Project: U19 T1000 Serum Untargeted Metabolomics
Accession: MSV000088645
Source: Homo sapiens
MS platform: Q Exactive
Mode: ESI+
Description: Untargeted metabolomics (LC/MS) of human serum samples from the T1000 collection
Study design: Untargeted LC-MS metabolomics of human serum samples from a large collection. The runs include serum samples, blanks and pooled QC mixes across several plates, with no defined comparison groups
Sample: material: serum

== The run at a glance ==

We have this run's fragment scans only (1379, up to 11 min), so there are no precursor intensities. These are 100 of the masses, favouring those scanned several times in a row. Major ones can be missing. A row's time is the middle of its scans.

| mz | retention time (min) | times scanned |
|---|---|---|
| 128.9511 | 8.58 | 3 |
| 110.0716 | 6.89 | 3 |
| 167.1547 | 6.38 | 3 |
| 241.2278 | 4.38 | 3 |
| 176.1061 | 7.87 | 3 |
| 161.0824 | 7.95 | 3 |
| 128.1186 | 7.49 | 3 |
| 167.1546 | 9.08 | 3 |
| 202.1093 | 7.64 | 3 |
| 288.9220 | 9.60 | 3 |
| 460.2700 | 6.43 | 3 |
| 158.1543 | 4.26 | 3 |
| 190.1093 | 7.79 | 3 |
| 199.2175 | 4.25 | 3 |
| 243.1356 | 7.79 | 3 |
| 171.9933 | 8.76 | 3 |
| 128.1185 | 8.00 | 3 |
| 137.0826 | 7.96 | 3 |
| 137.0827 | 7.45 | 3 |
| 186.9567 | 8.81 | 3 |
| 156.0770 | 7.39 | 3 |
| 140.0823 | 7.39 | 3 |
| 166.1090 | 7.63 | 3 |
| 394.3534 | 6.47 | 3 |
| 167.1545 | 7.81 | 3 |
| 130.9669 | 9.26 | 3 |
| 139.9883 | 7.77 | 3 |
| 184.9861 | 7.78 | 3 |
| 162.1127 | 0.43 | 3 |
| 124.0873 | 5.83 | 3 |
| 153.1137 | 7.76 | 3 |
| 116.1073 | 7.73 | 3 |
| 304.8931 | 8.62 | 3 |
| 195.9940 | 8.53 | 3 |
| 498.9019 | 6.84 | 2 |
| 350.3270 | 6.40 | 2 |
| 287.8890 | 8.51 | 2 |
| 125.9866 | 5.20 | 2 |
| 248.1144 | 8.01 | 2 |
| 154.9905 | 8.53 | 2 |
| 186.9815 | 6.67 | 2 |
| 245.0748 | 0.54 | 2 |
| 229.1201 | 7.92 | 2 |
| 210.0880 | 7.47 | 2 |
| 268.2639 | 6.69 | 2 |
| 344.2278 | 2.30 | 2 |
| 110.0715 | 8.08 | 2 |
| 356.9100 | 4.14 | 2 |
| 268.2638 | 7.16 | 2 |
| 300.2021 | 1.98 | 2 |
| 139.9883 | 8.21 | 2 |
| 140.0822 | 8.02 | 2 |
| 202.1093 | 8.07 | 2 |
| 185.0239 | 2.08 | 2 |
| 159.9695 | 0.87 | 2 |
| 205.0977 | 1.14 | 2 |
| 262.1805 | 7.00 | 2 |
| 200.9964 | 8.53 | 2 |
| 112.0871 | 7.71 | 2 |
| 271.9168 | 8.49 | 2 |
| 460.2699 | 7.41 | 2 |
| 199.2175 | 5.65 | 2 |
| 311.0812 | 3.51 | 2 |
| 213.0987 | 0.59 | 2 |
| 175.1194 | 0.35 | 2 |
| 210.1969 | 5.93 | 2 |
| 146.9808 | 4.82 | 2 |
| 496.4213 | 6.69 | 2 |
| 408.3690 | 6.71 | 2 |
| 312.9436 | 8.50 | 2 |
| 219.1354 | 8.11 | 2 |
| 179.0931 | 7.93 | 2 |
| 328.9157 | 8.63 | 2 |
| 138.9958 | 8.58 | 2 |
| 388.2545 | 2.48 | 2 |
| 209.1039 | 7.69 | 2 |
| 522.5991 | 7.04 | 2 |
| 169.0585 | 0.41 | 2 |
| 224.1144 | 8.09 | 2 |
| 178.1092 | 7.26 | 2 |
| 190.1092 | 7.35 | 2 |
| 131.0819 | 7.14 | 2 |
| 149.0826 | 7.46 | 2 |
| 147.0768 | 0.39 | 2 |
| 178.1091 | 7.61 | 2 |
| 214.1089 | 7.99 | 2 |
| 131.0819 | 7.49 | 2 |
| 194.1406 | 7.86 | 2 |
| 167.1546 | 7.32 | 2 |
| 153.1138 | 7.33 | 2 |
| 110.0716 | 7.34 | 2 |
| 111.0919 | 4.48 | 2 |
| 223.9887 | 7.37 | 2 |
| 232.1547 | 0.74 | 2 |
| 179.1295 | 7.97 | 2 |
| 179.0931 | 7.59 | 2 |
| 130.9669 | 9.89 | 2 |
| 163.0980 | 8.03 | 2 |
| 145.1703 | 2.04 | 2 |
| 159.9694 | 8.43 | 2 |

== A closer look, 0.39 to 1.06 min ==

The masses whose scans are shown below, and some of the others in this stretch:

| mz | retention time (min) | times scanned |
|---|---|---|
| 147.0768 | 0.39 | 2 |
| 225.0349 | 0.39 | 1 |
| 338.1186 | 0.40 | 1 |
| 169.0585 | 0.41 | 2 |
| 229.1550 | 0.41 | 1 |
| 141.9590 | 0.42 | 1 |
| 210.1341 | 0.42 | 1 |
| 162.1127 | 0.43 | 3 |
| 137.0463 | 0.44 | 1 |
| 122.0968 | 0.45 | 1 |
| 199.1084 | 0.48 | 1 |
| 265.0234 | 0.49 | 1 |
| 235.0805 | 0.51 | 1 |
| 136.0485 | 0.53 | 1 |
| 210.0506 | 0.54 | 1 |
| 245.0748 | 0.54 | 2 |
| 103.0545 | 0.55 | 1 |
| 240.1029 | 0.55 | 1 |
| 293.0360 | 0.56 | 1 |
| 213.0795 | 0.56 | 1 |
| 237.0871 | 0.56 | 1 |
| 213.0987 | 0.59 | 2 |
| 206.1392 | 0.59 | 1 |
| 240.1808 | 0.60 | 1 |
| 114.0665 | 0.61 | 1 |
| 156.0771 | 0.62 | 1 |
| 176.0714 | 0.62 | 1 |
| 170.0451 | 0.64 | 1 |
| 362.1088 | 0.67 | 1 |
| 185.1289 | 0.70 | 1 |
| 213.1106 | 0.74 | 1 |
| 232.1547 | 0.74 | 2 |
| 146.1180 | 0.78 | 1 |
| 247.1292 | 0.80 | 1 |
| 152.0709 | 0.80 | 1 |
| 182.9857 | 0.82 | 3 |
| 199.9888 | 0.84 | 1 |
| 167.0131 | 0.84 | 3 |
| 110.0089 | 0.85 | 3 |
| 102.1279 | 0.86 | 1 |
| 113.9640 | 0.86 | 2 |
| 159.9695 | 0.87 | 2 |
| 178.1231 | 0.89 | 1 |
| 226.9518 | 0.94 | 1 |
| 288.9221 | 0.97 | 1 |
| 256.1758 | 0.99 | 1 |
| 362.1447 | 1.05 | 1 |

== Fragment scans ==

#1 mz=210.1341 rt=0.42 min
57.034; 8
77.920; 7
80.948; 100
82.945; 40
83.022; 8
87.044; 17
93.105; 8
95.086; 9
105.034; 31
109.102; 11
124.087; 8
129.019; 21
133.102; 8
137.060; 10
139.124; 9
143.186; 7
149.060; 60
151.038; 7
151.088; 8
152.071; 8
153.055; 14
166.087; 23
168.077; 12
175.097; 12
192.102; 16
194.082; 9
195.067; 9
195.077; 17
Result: Best ion formula, uncertain: C8H20NO5+. This spectrum alone may not be enough to confirm it. Some main peaks are unassigned, so the spectrum may be mixed.

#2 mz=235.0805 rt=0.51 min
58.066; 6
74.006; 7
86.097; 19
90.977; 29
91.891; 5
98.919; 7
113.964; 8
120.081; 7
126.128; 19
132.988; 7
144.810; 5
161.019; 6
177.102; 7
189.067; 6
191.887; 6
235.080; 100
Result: Ion formula C8H12N4NaO3+; adduct and structure open. Another ion of the same compound would help confirm this.

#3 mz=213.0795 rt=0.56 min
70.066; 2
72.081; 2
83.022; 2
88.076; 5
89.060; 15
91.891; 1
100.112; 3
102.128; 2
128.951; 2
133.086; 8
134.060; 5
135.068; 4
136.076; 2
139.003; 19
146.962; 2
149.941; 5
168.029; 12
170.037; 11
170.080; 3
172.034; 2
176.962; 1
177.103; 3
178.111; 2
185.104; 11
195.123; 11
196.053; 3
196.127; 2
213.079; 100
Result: Mass differences fit NH3 to 196.053, HCl to 177.103. Low-mass fragments fit 136.076 C8H10NO+, 133.086 C6H13O3+, 89.060 C4H9O2+, 72.081 C4H10N+, 70.066 C4H8N+. Possible markers: 133.086 (polyethylene glycol unit), 89.060 (polyethylene glycol unit).

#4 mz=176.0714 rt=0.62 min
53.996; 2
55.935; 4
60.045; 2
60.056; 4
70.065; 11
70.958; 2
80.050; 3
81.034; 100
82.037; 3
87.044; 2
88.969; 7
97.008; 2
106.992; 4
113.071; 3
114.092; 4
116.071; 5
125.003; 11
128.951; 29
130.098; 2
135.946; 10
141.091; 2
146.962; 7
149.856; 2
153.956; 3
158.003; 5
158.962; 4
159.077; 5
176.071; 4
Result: Best ion formula, uncertain: C10H10NO2+. (p = 0.50).
Assigned peaks: 81.034 C5H5O+ (C5H5NO lost) | 176.071 C10H10NO2+ precursor

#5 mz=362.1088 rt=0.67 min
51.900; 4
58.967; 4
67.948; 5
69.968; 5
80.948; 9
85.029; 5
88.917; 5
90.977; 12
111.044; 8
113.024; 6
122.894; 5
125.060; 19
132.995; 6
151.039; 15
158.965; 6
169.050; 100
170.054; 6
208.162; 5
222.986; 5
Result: Best ion formula, uncertain: C14H20NO10+. A better scan would help confirm this. (p = 0.78).
Ranked candidates for C14H16O10 [M+NH4]+: 8% Vanillic acid glucuronide, COc1cc(C(=O)OC2OC(C(=O)O)C(O)C(O)C2O)ccc1O | 4% Vanillic acid 4-O-glucuronide, COc1cc(C(=O)O)ccc1OC1OC(C(=O)O)C(O)C(O)C1O | 88% not listed
Assigned peaks: 85.029 C4H5O2+ | 111.044 C6H7O2+ | 113.024 C5H5O3+ | 125.060 C7H9O2+ | 151.039 C8H7O3+ | 169.050 C8H9O4+ (C6H11NO6 lost)

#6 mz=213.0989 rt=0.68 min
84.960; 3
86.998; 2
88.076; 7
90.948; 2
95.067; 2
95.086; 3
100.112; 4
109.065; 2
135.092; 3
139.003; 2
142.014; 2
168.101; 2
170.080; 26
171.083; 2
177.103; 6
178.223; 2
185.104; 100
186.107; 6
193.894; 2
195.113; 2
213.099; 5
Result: [M+H]+ of C8H12N4O3; best candidate, uncertain: CN(C=O)c1c(N)n(C)c(=O)n(C)c1=O. (p = 0.69). Likely class: Diazines.
Ranked candidates for C8H12N4O3 [M+H]+: 69% CN(C=O)c1c(N)n(C)c(=O)n(C)c1=O | 31% not listed
Assigned peaks: 88.076 C4H10NO+ (C4H3N3O2 lost) | 170.080 C6H10N4O2+• | 185.104 C7H13N4O2+ (CO lost) | 213.099 C8H13N4O3+ precursor

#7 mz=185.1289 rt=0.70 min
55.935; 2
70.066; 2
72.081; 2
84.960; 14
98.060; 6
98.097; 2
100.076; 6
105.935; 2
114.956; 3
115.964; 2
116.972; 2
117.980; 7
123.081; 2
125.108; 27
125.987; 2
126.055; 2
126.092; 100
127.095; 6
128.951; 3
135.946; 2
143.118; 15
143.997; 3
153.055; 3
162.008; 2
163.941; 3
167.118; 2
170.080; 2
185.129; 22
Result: [M+H]+ of C9H16N2O2; best candidate, uncertain: N-[3-(2-oxopyrrolidin-1-yl)propyl]acetamide, CC(=O)NCCCN1CCCC1=O. (p = 0.51).
Ranked candidates for C9H16N2O2 [M+H]+: 51% N-[3-(2-oxopyrrolidin-1-yl)propyl]acetamide, CC(=O)NCCCN1CCCC1=O | 49% not listed
Assigned peaks: 98.060 C5H8NO+ (C4H9NO lost) | 100.076 C5H10NO+ (C4H7NO lost) | 125.108 C7H13N2+ (C2H4O2 lost) | 126.092 C7H12NO+ (C2H5NO lost) | 143.118 C7H15N2O+ (C2H2O lost) | 185.129 C9H17N2O2+ precursor

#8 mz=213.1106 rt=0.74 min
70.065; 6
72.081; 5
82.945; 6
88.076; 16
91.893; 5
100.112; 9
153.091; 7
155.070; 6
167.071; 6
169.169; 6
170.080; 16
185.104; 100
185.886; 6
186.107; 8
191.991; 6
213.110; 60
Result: Low-mass fragments fit 167.071 C9H11O3+, 155.070 C8H11O3+, 88.076 C4H10NO+, 72.081 C4H10N+, 70.065 C4H8N+.

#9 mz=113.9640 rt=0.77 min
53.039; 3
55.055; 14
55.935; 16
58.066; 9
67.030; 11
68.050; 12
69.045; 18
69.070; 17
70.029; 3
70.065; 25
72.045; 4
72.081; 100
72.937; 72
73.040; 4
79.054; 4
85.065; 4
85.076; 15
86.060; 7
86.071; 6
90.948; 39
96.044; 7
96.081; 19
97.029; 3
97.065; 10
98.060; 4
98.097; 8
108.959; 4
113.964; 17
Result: Probably not a sample metabolite as such: iron adduct ion, FeC2H4NO+. A better scan would help confirm this. (p = 0.95)

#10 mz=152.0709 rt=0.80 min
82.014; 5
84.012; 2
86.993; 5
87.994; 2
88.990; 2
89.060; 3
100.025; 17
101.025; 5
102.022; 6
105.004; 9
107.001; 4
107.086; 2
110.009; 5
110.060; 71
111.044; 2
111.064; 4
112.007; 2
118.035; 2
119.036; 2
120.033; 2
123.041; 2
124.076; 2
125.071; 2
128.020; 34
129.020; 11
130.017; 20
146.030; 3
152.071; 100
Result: [M+H]+ of C8H9NO2, probably Acetaminophen, CC(=O)Nc1ccc(O)cc1.

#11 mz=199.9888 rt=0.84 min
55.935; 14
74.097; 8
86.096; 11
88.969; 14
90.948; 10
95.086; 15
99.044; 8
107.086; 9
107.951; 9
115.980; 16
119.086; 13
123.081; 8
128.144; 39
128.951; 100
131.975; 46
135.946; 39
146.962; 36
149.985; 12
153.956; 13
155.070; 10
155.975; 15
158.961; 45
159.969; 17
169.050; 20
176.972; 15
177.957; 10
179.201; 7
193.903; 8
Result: Reads as inorganic or metal-containing ion. (p = 0.80)

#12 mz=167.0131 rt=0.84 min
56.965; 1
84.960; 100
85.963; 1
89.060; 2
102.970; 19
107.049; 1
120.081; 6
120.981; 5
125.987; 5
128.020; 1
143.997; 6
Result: Reads as inorganic or metal-containing ion. (p = 0.80)

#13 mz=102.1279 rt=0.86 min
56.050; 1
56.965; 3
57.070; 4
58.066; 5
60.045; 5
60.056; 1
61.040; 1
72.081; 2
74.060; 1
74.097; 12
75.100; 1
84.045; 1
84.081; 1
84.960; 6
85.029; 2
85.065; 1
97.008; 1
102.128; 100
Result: Likely formula C6H15N ([M+H]+, ion C6H16N+). (p = 0.84). Likely class: Organonitrogen compounds.
Ranked candidates for C6H15N [M+H]+: 61% Triethylamine, CCN(CC)CC | 39% not listed
Assigned peaks: 57.070 C4H9+ (C2H7N lost) | 58.066 C3H8N+ (C3H8 lost) | 72.081 C4H10N+ (C2H6 lost) | 74.097 C4H12N+ (C2H4 lost) | 102.128 C6H16N+ precursor

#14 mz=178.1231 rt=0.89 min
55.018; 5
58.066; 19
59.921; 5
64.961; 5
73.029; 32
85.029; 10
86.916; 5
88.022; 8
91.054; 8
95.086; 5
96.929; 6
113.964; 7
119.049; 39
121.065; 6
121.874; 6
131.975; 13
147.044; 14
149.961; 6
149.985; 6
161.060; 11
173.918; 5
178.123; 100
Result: Best ion formula, uncertain: C11H16NO+.

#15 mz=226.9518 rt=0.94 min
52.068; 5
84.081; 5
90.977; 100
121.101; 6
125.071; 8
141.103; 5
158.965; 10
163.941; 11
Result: Reads as salt cluster ion. (p = 0.80)

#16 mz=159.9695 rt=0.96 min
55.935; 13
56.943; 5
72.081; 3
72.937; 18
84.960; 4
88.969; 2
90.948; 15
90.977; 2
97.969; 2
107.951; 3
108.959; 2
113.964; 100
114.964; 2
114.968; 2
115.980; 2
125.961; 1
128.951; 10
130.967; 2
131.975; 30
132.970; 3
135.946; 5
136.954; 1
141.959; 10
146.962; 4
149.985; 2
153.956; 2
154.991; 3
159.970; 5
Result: Reads as inorganic or metal-containing ion. (p = 0.80)

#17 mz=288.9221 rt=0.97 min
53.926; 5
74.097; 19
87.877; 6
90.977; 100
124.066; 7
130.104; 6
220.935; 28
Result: Reads as inorganic or metal-containing ion. A better scan would help confirm this. (p = 0.77)

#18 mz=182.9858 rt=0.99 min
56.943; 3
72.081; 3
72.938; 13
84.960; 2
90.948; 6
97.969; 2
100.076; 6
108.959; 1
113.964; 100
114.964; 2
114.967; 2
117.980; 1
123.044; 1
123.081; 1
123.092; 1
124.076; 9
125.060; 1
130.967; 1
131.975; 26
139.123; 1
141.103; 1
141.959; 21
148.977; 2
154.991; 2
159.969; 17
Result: Reads as inorganic or metal-containing ion. (p = 0.80)

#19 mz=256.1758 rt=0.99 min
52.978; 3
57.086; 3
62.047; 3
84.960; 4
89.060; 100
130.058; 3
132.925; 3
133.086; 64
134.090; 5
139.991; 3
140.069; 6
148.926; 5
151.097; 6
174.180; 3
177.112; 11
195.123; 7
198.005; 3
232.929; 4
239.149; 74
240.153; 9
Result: [M+NH4]+ of C10H22O6, probably pentaethylene glycol, OCCOCCOCCOCCOCCO. (p = 0.90). Likely class: Organooxygen compounds.
Ranked candidates for C10H22O6 [M+NH4]+: 90% pentaethylene glycol, OCCOCCOCCOCCOCCO | 10% not listed
Assigned peaks: 89.060 C4H9O2+ | 133.086 C6H13O3+ | 151.097 C6H15O4+ (C4H11NO2 lost) | 177.112 C8H17O4+ | 195.123 C8H19O5+ (C2H7NO lost) | 239.149 C10H23O6+ (NH3 lost)

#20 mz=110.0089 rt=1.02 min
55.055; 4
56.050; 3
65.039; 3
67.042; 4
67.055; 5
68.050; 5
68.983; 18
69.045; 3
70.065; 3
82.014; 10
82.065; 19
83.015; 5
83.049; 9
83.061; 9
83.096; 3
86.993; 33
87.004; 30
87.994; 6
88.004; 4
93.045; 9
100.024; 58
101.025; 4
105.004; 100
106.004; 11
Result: Probably not a sample metabolite as such: magnesium adduct ion, MgC3H4NO2+. (p = 0.79)

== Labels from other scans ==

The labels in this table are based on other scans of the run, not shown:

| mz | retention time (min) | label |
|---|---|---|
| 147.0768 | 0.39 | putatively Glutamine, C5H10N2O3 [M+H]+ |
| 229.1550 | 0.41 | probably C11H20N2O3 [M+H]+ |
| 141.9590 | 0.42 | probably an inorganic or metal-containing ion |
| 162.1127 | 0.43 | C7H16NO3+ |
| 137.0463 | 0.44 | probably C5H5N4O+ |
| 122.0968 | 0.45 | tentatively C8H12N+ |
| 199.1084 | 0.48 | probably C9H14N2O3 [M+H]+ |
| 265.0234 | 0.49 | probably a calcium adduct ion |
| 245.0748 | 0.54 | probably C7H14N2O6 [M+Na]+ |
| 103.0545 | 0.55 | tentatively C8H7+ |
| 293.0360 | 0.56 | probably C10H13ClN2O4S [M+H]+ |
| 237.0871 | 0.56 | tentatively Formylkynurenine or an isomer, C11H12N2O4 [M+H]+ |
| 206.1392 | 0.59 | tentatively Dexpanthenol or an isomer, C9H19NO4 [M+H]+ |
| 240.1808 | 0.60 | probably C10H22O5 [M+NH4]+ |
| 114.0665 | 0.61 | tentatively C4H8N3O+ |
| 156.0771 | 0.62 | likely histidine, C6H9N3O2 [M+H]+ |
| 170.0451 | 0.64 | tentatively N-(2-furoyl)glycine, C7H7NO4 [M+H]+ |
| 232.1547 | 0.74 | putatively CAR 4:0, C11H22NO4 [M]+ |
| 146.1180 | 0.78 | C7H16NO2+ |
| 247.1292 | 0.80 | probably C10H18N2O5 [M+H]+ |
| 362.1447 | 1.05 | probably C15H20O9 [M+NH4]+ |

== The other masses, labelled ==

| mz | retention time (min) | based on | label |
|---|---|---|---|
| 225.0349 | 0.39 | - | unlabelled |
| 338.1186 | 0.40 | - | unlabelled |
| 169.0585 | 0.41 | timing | probably [M+Na]+ of the molecule that gives 147.0768 (putatively Glutamine) |
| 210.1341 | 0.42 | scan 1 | tentatively C8H20NO5+ (the spectrum may be mixed) |
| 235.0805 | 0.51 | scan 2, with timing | probably [M+Na]+ of the molecule that gives 213.0987 (tentatively CN(C=O)c1c(N)n(C)c(=O)n(C)c1=O) |
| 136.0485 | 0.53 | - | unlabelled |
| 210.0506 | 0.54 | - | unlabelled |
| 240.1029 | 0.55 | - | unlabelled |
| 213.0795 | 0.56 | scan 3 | unlabelled |
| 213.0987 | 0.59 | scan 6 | tentatively CN(C=O)c1c(N)n(C)c(=O)n(C)c1=O, C8H12N4O3 [M+H]+ |
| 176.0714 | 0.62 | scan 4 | tentatively C10H10NO2+ |
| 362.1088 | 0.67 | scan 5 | tentatively C14H20NO10+ |
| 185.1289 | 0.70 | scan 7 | tentatively N-[3-(2-oxopyrrolidin-1-yl)propyl]acetamide, C9H16N2O2 [M+H]+ |
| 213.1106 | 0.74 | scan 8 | unlabelled |
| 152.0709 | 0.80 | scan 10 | likely Acetaminophen, C8H9NO2 [M+H]+ |
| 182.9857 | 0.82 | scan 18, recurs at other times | probably an inorganic or metal-containing ion (perhaps background, or a peak's tail) |
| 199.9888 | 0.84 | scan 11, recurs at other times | probably an inorganic or metal-containing ion (perhaps background, or a peak's tail) |
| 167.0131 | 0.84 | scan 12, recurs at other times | probably an inorganic or metal-containing ion (perhaps background, or a peak's tail) |
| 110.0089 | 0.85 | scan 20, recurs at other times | probably a magnesium adduct ion (perhaps background, or a peak's tail) |
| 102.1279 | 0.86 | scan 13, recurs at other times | probably C6H15N [M+H]+ (perhaps background, or a peak's tail) |
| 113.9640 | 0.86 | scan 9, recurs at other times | probably an iron adduct ion (perhaps background, or a peak's tail) |
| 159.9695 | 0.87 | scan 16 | probably an inorganic or metal-containing ion |
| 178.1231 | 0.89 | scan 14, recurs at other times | tentatively C11H16NO+ (perhaps background, or a peak's tail) |
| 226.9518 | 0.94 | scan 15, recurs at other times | probably a salt cluster ion (perhaps background, or a peak's tail) |
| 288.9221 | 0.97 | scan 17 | probably an inorganic or metal-containing ion |
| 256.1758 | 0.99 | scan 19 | likely pentaethylene glycol, C10H22O6 [M+NH4]+, usually a lab contaminant |

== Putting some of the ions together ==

- At 0.39 min, 2 masses probably come from one molecule, putatively Glutamine (C5H10N2O3): 147.0768 [M+H]+ and 169.0585 [M+Na]+.
- At 0.59 min, 2 masses probably come from one molecule, tentatively CN(C=O)c1c(N)n(C)c(=O)n(C)c1=O (C8H12N4O3): 213.0987 [M+H]+ and 235.0805 [M+Na]+.